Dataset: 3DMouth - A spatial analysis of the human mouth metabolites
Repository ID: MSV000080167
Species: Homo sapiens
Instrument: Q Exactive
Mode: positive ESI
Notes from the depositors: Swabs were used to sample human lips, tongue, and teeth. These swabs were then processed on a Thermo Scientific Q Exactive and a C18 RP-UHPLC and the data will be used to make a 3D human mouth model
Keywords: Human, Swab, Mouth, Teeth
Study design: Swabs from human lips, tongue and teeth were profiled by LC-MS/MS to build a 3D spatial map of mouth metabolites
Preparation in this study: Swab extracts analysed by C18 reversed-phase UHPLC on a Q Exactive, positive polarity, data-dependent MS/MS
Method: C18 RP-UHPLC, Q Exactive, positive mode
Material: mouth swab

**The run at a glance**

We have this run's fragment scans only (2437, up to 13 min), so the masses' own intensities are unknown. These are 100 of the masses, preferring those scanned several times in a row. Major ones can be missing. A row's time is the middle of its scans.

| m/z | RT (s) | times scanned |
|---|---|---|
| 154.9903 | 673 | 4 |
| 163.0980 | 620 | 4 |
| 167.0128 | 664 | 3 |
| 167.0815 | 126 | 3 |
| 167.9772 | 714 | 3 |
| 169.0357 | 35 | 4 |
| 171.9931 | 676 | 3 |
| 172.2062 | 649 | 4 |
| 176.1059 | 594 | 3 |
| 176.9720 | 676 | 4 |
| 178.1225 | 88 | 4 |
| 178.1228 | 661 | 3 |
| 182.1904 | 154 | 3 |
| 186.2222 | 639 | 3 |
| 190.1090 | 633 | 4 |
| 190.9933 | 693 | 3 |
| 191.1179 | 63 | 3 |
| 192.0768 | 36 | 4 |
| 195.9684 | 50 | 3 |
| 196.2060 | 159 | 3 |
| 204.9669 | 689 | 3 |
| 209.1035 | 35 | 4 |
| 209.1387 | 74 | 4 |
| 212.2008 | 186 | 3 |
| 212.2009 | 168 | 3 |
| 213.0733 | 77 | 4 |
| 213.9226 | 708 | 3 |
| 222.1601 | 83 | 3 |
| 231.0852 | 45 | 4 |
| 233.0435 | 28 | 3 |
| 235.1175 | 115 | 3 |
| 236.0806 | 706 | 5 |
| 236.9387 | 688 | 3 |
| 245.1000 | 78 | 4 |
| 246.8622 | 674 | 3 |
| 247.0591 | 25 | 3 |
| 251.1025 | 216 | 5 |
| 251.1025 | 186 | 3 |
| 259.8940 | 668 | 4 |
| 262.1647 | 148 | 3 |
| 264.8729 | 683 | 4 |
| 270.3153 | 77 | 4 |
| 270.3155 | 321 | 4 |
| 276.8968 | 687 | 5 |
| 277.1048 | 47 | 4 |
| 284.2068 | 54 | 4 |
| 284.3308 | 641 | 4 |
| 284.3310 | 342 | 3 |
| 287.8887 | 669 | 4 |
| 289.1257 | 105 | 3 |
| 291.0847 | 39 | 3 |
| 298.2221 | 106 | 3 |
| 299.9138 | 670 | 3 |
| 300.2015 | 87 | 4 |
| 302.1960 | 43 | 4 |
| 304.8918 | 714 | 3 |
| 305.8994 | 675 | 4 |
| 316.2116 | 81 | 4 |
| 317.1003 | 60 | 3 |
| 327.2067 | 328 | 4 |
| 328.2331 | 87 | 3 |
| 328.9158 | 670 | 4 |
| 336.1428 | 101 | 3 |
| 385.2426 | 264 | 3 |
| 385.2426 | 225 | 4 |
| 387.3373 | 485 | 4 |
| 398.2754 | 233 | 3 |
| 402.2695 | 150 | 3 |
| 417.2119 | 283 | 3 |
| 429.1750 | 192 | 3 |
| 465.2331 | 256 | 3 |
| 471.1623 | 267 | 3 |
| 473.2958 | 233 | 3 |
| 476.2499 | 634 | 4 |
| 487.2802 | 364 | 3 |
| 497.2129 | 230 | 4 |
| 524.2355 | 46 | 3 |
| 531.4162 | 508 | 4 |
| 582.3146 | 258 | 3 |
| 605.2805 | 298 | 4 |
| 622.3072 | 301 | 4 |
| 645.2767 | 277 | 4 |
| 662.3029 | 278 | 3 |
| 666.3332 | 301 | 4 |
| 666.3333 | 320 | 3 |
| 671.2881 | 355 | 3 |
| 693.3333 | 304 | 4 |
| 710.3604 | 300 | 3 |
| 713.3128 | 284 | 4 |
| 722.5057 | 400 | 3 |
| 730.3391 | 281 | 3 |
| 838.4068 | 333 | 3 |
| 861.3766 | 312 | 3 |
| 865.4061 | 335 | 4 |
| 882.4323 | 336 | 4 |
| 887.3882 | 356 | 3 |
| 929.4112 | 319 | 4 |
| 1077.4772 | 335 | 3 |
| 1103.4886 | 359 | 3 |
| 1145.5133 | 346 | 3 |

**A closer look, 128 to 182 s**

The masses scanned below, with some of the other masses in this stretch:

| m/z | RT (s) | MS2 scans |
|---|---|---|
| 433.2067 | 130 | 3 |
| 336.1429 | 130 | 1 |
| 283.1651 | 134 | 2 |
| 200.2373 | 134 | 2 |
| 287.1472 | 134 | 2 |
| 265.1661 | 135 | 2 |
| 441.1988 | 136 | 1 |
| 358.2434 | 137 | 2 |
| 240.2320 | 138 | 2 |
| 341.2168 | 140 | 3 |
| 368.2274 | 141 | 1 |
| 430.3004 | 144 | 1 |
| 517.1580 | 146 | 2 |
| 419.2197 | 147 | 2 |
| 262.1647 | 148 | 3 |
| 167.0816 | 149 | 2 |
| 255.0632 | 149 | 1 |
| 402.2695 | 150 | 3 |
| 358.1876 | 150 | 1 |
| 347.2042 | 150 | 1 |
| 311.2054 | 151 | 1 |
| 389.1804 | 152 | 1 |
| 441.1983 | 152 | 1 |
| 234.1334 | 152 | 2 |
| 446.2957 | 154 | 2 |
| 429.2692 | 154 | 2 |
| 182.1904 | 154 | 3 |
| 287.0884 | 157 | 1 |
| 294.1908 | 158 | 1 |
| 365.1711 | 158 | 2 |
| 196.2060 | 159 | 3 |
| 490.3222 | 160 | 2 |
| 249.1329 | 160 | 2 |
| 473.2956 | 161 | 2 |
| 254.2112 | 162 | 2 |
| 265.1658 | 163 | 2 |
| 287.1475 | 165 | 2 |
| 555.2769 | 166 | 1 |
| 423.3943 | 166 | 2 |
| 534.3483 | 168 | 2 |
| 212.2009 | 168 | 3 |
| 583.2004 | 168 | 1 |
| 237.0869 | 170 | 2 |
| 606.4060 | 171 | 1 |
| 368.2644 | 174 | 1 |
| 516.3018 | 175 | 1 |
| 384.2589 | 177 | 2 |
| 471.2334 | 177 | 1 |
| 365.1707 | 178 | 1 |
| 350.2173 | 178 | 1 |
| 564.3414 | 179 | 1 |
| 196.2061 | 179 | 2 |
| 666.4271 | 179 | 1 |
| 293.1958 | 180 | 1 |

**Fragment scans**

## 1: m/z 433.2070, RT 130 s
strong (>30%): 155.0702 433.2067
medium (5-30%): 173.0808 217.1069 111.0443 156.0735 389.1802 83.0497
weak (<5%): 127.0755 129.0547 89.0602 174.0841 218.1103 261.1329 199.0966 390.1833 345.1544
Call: Tentatively 1,4,7,14,17,20-hexaoxacyclohexacosane-8,13,21,26-tetrone, O=C1CCCCC(=O)OCCOCCOC(=O)CCCCC(=O)OCCOCCO1 (C20H32O10, [M+H]+). Confidence 0.67. Likely class: Carboxylic acids and derivatives.
Assigned peaks: m/z 433.2067 precursor; m/z 389.1802 C18H29O9+ (C2H4O lost); m/z 217.1069 C10H17O5+; m/z 129.0547 C6H9O3+; m/z 127.0755 C7H11O2+; m/z 111.0443 C6H7O2+; m/z 83.0497 C5H7O+
Structure candidates for C20H32O10 [M+H]+, most likely first: 1,4,7,14,17,20-hexaoxacyclohexacosane-8,13,21,26-tetrone, O=C1CCCCC(=O)OCCOCCOC(=O)CCCCC(=O)OCCOCCO1 (0.67); not listed (0.33)

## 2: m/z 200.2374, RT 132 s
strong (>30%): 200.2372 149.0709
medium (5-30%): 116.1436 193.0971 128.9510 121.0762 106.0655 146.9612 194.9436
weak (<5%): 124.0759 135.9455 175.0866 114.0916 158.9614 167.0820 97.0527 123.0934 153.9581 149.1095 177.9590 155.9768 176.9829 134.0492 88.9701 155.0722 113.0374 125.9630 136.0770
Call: Tentative composition C13H30N+. A better scan would help confirm this.

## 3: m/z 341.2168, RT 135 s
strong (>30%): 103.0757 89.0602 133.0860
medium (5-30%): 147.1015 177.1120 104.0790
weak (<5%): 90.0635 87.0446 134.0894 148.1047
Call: [M+H]+ of C15H32O8; a weak lead is COCCOCCOCCOCCOCCOCCOCCO or something close to it. Confidence 0.52. Likely class: Organooxygen compounds.
Assigned peaks: m/z 177.1120 C8H17O4+ (C7H16O4 lost); m/z 147.1015 C7H15O3+ (C8H18O5 lost); m/z 103.0757 C5H11O2+; m/z 89.0602 C4H9O2+
Structure candidates for C15H32O8 [M+H]+, most likely first: COCCOCCOCCOCCOCCOCCOCCO (0.41); not listed (0.59)

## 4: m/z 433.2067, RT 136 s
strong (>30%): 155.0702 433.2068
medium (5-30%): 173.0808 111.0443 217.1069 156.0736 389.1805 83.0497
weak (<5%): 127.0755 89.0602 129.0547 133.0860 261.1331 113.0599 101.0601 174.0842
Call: Tentatively 1,4,7,14,17,20-hexaoxacyclohexacosane-8,13,21,26-tetrone, O=C1CCCCC(=O)OCCOCCOC(=O)CCCCC(=O)OCCOCCO1 (C20H32O10, [M+H]+). Confidence 0.67. Likely class: Carboxylic acids and derivatives.
Assigned peaks: m/z 433.2068 precursor; m/z 389.1805 C18H29O9+ (C2H4O lost); m/z 217.1069 C10H17O5+; m/z 129.0547 C6H9O3+; m/z 127.0755 C7H11O2+; m/z 111.0443 C6H7O2+; m/z 89.0602 C4H9O2+; m/z 83.0497 C5H7O+
Structure candidates for C20H32O10 [M+H]+, most likely first: 1,4,7,14,17,20-hexaoxacyclohexacosane-8,13,21,26-tetrone, O=C1CCCCC(=O)OCCOCCOC(=O)CCCCC(=O)OCCOCCO1 (0.67); not listed (0.33)

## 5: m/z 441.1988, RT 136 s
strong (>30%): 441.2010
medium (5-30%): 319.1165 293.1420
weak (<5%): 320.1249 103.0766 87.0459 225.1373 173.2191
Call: Tentative composition C23H26N6NaO2+. This ion alone may not settle the call. Confidence 0.67.
Assigned peaks: m/z 441.2010 precursor; m/z 319.1165 C16H16N4NaO2+ (C7H10N2 lost); m/z 293.1420 C17H17N4O+ (C6H9N2NaO lost); m/z 103.0766 C5H11O2+

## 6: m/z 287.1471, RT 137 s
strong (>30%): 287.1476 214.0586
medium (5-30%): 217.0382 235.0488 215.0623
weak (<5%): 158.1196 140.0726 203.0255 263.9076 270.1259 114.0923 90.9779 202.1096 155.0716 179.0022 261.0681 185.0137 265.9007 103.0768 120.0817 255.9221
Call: Tentative composition C13H20N4NaO2+. This ion alone may not settle the call. Confidence 0.74.
Assigned peaks: m/z 287.1476 precursor; m/z 214.0586 C9H9N3NaO2+ (C4H11N lost)

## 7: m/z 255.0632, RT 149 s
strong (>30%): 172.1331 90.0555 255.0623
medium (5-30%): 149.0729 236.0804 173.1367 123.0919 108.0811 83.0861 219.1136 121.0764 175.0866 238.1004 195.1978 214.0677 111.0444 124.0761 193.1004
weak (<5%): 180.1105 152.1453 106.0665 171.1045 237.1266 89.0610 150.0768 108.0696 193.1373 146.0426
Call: Tentative composition C10H16KO5+. This ion alone may not settle the call. Much of the strong signal is not assigned to this ion.

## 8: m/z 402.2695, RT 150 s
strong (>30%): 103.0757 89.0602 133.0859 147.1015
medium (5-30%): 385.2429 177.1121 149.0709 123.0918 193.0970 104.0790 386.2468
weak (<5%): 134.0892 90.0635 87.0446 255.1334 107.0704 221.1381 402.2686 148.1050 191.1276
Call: Likely COCCOCCOCCOCCOCCOCCOCCOCCO (C17H36O9, [M+NH4]+). Confidence 0.77. Likely class: Organooxygen compounds.
Assigned peaks: m/z 402.2686 precursor; m/z 385.2429 C17H37O9+ (NH3 lost); m/z 177.1121 C8H17O4+; m/z 147.1015 C7H15O3+ from *CCOCCOCCOC; m/z 103.0757 C5H11O2+ from *CCOCCOC; m/z 89.0602 C4H9O2+
Structure candidates for C17H36O9 [M+NH4]+, most likely first: COCCOCCOCCOCCOCCOCCOCCOCCO (0.77); not listed (0.23)

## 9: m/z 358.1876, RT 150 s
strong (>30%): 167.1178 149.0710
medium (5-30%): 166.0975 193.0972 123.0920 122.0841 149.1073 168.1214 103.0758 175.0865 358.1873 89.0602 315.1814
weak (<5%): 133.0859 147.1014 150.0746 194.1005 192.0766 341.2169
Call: Ion C18H24N5O3+, likely [M+H]+ of C18H23N5O3; structure open. Confidence 0.86.
Assigned peaks: m/z 358.1873 precursor; m/z 315.1814 C17H23N4O2+ (HNCO lost); m/z 193.0972 C10H13N2O2+ (C8H11N3O lost); m/z 175.0865 C10H11N2O+ (C8H13N3O2 lost); m/z 167.1178 C9H15N2O+ (C9H9N3O2 lost); m/z 166.0975 C8H12N3O+ (C10H12N2O2 lost); m/z 149.1073 C9H13N2+; m/z 149.0710 C8H9N2O+; m/z 123.0920 C7H11N2+; m/z 103.0758 C5H11O2+

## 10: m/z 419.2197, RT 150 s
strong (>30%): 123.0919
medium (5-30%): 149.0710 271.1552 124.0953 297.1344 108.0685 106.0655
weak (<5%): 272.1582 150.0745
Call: [M+H]+ of C23H26N6O2; a weak lead is Cc1ccc(NC(=O)NC(C)c2ccccn2)cc1NC(=O)NC(C)c1ccccn1 or something close to it. Confidence 0.51. Likely class: Benzene and substituted derivatives.
Assigned peaks: m/z 297.1344 C16H17N4O2+ (C7H10N2 lost); m/z 271.1552 C15H19N4O+ (C8H8N2O lost); m/z 149.0710 C8H9N2O+; m/z 123.0919 C7H11N2+; m/z 106.0655 C7H8N+

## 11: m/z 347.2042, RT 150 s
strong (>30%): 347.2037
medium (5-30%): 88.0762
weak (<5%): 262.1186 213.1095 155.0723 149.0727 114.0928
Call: Fragments with one fitting formula: 88.0762 C4H10NO+.

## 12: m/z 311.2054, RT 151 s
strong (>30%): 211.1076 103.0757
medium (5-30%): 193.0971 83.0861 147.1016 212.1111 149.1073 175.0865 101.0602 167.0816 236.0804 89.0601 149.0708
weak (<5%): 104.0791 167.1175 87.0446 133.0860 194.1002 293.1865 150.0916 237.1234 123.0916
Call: Tentative composition C14H31O7+. This ion alone may not settle the call. Much of the strong signal is not assigned to this ion.

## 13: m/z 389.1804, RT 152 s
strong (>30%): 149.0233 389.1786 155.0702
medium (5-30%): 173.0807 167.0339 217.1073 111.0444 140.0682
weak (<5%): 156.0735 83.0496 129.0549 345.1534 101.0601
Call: Tentatively 1,4,7,14,17-pentaoxacyclotricosane-8,13,18,23-tetrone, O=C1CCCCC(=O)OCCOC(=O)CCCCC(=O)OCCOCCO1 (C18H28O9, [M+H]+). Confidence 0.63.
Assigned peaks: m/z 389.1786 precursor; m/z 217.1073 C10H17O5+ (C8H12O4 lost); m/z 167.0339 C8H7O4+; m/z 149.0233 C8H5O3+; m/z 111.0444 C6H7O2+
Structure candidates for C18H28O9 [M+H]+, most likely first: 1,4,7,14,17-pentaoxacyclotricosane-8,13,18,23-tetrone, O=C1CCCCC(=O)OCCOC(=O)CCCCC(=O)OCCOCCO1 (0.63); not listed (0.37)

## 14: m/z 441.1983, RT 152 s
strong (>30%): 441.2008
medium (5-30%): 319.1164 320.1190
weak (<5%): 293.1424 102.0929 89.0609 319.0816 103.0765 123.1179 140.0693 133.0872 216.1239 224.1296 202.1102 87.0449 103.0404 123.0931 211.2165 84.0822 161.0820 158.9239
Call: Comes out with scan 10, and the two masses fit one molecule, C23H26N6O2, as [M+H]+ there and [M+Na]+ here. So this ion is probably C23H26N6NaO2+.
Assigned peaks: m/z 441.2008 precursor; m/z 319.1164 C16H16N4NaO2+ (C7H10N2 lost); m/z 293.1424 C17H17N4O+ (C6H9N2NaO lost); m/z 123.1179 C9H15+; m/z 103.0765 C5H11O2+; m/z 102.0929 C5H12NO+

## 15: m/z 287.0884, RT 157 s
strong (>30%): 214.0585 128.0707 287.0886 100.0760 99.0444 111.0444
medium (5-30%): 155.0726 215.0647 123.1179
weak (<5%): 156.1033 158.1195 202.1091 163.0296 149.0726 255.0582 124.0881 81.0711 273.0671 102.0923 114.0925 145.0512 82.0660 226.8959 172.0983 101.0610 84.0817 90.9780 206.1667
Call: Tentative composition C11H20KO6+. This ion alone may not settle the call.

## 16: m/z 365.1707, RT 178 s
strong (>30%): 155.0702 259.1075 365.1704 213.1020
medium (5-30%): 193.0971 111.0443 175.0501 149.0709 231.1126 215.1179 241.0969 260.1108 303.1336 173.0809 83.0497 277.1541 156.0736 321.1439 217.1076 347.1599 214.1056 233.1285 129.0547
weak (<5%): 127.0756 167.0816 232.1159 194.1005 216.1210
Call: Ion C18H25N2O6+, likely [M+H]+ of C18H24N2O6; structure open. Confidence 0.89.
Assigned peaks: m/z 365.1704 precursor; m/z 347.1599 C18H23N2O5+ (H2O lost); m/z 321.1439 C16H21N2O5+ (C2H4O lost); m/z 303.1336 C16H19N2O4+ (C2H6O2 lost); m/z 277.1541 C15H21N2O3+ (C3H4O3 lost); m/z 259.1075 C14H15N2O3+ (C4H10O3 lost); m/z 233.1285 C13H17N2O2+ (C5H8O4 lost); m/z 231.1126 C13H15N2O2+ (C5H10O4 lost); m/z 217.1076 C10H17O5+ (C8H8N2O lost); m/z 215.1179 C13H15N2O+ (C5H10O5 lost); m/z 213.1020 C13H13N2O+ (C5H12O5 lost); m/z 193.0971 C10H13N2O2+ (C8H12O4 lost); m/z 175.0501 C9H7N2O2+ (C9H18O4 lost); m/z 167.0816 C8H11N2O2+ (C10H14O4 lost); m/z 149.0709 C8H9N2O+; m/z 129.0547 C6H9O3+; m/z 127.0756 C7H11O2+; m/z 111.0443 C6H7O2+; m/z 83.0497 C5H7O+

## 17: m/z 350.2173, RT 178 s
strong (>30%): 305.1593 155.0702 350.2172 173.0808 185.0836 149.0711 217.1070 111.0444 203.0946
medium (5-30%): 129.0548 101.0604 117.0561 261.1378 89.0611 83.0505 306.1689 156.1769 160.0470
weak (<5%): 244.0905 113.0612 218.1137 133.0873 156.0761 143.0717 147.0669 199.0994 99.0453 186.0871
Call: Candidate ion formulas, none certain: C16H32NO7+ 0.51. Under C16H32NO7+: fragment formulas: 305.1593 C14H25O7+, 217.1070 C10H17O5+, 129.0548 C6H9O3+, 117.0561 C5H9O3+, 111.0444 C6H7O2+, 101.0604 C5H9O2+, 89.0611 C4H9O2+, 83.0505 C5H7O+. Losses from the precursor: C2H7N to 305.1593.

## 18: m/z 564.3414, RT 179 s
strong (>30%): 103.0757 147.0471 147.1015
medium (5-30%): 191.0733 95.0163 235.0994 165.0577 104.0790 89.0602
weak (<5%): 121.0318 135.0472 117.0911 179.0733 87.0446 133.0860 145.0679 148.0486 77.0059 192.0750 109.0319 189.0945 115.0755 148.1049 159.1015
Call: Tentative composition C24H54NO11S+. Confidence 0.86.
Assigned peaks: m/z 191.0733 C8H15O3S+; m/z 165.0577 C6H13O3S+; m/z 147.1015 C7H15O3+; m/z 147.0471 C6H11O2S+; m/z 135.0472 C5H11O2S+; m/z 121.0318 C4H9O2S+; m/z 103.0757 C5H11O2+; m/z 95.0163 C2H7O2S+; m/z 89.0602 C4H9O2+

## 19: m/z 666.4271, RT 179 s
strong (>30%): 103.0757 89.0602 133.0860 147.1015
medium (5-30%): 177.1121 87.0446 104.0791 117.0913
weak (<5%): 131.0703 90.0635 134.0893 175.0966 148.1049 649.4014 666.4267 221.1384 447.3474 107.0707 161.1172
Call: Likely COCCOCCOCCOCCOCCOCCOCCOCCOCCOCCOCCOCCOCCOCCO (C29H60O15, [M+NH4]+). Confidence 0.72. Likely class: Organooxygen compounds.
Assigned peaks: m/z 666.4267 precursor; m/z 177.1121 C8H17O4+; m/z 147.1015 C7H15O3+ from *CCOCCOCCOC; m/z 131.0703 C6H11O3+; m/z 117.0913 C6H13O2+; m/z 103.0757 C5H11O2+ from *CCOCCOC; m/z 89.0602 C4H9O2+; m/z 87.0446 C4H7O2+
Structure candidates for C29H60O15 [M+NH4]+, most likely first: COCCOCCOCCOCCOCCOCCOCCOCCOCCOCCOCCOCCOCCOCCO (0.72); not listed (0.28)

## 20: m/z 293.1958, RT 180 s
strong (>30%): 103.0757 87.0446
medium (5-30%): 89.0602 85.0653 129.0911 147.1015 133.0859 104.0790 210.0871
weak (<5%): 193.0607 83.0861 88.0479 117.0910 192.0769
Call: Ion C14H29O6+, likely [M+H]+ of C14H28O6; structure open. Confidence 0.84.
Assigned peaks: m/z 147.1015 C7H15O3+ (C7H14O3 lost); m/z 129.0911 C7H13O2+ (C7H16O4 lost); m/z 103.0757 C5H11O2+ (C9H18O4 lost); m/z 89.0602 C4H9O2+; m/z 87.0446 C4H7O2+; m/z 85.0653 C5H9O+
Structure candidates for C14H28O6 [M+H]+, most likely first: C=CCOCCOCCOCCOCCOCCOC (0.47); 2,12-dimethyl-1,4,7,10,13,16-hexaoxacyclooctadecane, CC1COCCOCCOCC(C)OCCOCCO1 (0.03); not listed (0.50)

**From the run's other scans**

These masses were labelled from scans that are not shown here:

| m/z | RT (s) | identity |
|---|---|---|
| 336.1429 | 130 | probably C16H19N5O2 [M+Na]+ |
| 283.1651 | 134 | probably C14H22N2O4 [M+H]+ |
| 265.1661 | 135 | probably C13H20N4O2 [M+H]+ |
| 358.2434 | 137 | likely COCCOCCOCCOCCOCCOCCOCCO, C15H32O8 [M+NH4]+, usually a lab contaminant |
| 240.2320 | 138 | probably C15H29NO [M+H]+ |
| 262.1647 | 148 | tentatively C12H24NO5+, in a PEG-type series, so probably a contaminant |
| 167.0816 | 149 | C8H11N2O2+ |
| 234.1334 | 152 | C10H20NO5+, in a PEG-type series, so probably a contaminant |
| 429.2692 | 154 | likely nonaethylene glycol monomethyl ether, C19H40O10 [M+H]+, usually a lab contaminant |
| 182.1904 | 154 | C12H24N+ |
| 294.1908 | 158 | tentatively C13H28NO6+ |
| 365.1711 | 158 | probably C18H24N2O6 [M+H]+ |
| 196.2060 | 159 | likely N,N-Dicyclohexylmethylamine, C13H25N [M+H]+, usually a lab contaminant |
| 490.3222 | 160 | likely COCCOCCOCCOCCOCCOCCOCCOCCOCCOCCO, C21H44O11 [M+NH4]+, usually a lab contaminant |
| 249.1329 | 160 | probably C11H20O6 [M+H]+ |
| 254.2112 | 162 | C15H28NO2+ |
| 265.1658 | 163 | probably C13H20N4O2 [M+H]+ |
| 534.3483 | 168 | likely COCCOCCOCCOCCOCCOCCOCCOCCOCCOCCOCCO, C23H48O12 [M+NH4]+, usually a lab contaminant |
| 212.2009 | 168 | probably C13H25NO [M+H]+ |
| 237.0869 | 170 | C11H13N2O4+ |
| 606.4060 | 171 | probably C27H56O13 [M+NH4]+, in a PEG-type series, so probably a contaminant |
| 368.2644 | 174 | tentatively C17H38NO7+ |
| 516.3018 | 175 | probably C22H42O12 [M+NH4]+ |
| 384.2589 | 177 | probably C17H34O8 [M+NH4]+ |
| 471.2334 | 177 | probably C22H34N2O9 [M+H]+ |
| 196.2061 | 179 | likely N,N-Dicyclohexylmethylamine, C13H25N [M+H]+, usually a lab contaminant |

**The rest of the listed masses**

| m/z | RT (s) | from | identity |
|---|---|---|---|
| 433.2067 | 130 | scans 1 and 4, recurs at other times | tentatively 1,4,7,14,17,20-hexaoxacyclohexacosane-8,13,21,26-tetrone, C20H32O10 [M+H]+, usually a lab contaminant (perhaps background, or a peak's tail) |
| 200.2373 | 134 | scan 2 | tentatively C13H30N+ |
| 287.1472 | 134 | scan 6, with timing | probably [M+Na]+ of the molecule that gives 265.1661 (C13H20N4O2) |
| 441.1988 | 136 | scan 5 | tentatively C23H26N6NaO2+ |
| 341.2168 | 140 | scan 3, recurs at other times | tentatively COCCOCCOCCOCCOCCOCCOCCO or an isomer, C15H32O8 [M+H]+, usually a lab contaminant (perhaps background, or a peak's tail) |
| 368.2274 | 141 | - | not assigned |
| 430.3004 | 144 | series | likely a PEG-type polymer or detergent, in a series 44.026 Da apart in neutral mass |
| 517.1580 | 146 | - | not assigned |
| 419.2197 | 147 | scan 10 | tentatively Cc1ccc(NC(=O)NC(C)c2ccccn2)cc1NC(=O)NC(C)c1ccccn1 or an isomer, C23H26N6O2 [M+H]+ |
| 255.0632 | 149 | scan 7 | tentatively C10H16KO5+ (the spectrum may be mixed) |
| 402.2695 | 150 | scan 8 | likely COCCOCCOCCOCCOCCOCCOCCOCCO, C17H36O9 [M+NH4]+, usually a lab contaminant |
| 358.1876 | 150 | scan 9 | probably C18H23N5O3 [M+H]+ |
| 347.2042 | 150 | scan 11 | not assigned |
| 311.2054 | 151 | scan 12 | tentatively C14H31O7+ (the spectrum may be mixed) |
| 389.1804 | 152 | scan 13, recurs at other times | tentatively 1,4,7,14,17-pentaoxacyclotricosane-8,13,18,23-tetrone, C18H28O9 [M+H]+, usually a lab contaminant (perhaps background, or a peak's tail) |
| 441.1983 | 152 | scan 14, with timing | probably [M+Na]+ of the molecule that gives 419.2197 (C23H26N6O2) |
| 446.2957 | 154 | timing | probably [M+NH4]+ of the molecule that gives 429.2692 (likely nonaethylene glycol monomethyl ether), usually a lab contaminant |
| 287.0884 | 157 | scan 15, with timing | probably [M+K]+ of the molecule that gives 249.1329 (C11H20O6) |
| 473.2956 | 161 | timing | probably [M+H]+ of the molecule that gives 490.3222 (likely COCCOCCOCCOCCOCCOCCOCCOCCOCCOCCO), usually a lab contaminant |
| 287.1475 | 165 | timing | probably [M+Na]+ of the molecule that gives 265.1658 (C13H20N4O2) |
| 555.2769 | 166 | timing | probably [M+K]+ of the molecule that gives 534.3483 (likely COCCOCCOCCOCCOCCOCCOCCOCCOCCOCCOCCO), usually a lab contaminant |
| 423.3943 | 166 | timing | probably [2M+H]+ of the molecule that gives 212.2009 (C13H25NO) |
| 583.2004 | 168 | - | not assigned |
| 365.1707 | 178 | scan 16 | probably C18H24N2O6 [M+H]+ |
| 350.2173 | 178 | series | likely a PEG-type polymer or detergent, in a series 44.026 Da apart in neutral mass |
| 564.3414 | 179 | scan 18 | tentatively C24H54NO11S+, in a PEG-type series, so probably a contaminant |
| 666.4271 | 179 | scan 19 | likely COCCOCCOCCOCCOCCOCCOCCOCCOCCOCCOCCOCCOCCOCCO, C29H60O15 [M+NH4]+, usually a lab contaminant |
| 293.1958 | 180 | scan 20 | probably C14H28O6 [M+H]+, in a PEG-type series, so probably a contaminant |

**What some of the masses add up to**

- At 135 s, 2 masses probably come from one molecule, C13H20N4O2: 265.1661 [M+H]+ and 287.1472 [M+Na]+.
- At 147 s, 2 masses probably come from one molecule, tentatively Cc1ccc(NC(=O)NC(C)c2ccccn2)cc1NC(=O)NC(C)c1ccccn1 or an isomer (C23H26N6O2): 419.2197 [M+H]+ and 441.1983 [M+Na]+.
- At 154 s, 2 masses probably come from one molecule, likely nonaethylene glycol monomethyl ether (C19H40O10), usually a lab contaminant: 429.2692 [M+H]+ and 446.2957 [M+NH4]+.
- At 160 s, 2 masses probably come from one molecule, likely COCCOCCOCCOCCOCCOCCOCCOCCOCCOCCO (C21H44O11), usually a lab contaminant: 490.3222 [M+NH4]+ and 473.2956 [M+H]+.
- At 160 s, 2 masses probably come from one molecule, C11H20O6: 249.1329 [M+H]+ and 287.0884 [M+K]+.
- At 163 s, 2 masses probably come from one molecule, C13H20N4O2: 265.1658 [M+H]+ and 287.1475 [M+Na]+.
- At 168 s, 2 masses probably come from one molecule, likely COCCOCCOCCOCCOCCOCCOCCOCCOCCOCCOCCO (C23H48O12), usually a lab contaminant: 534.3483 [M+NH4]+ and 555.2769 [M+K]+.
- At 168 s, 2 masses probably come from one molecule, C13H25NO: 212.2009 [M+H]+ and 423.3943 [2M+H]+.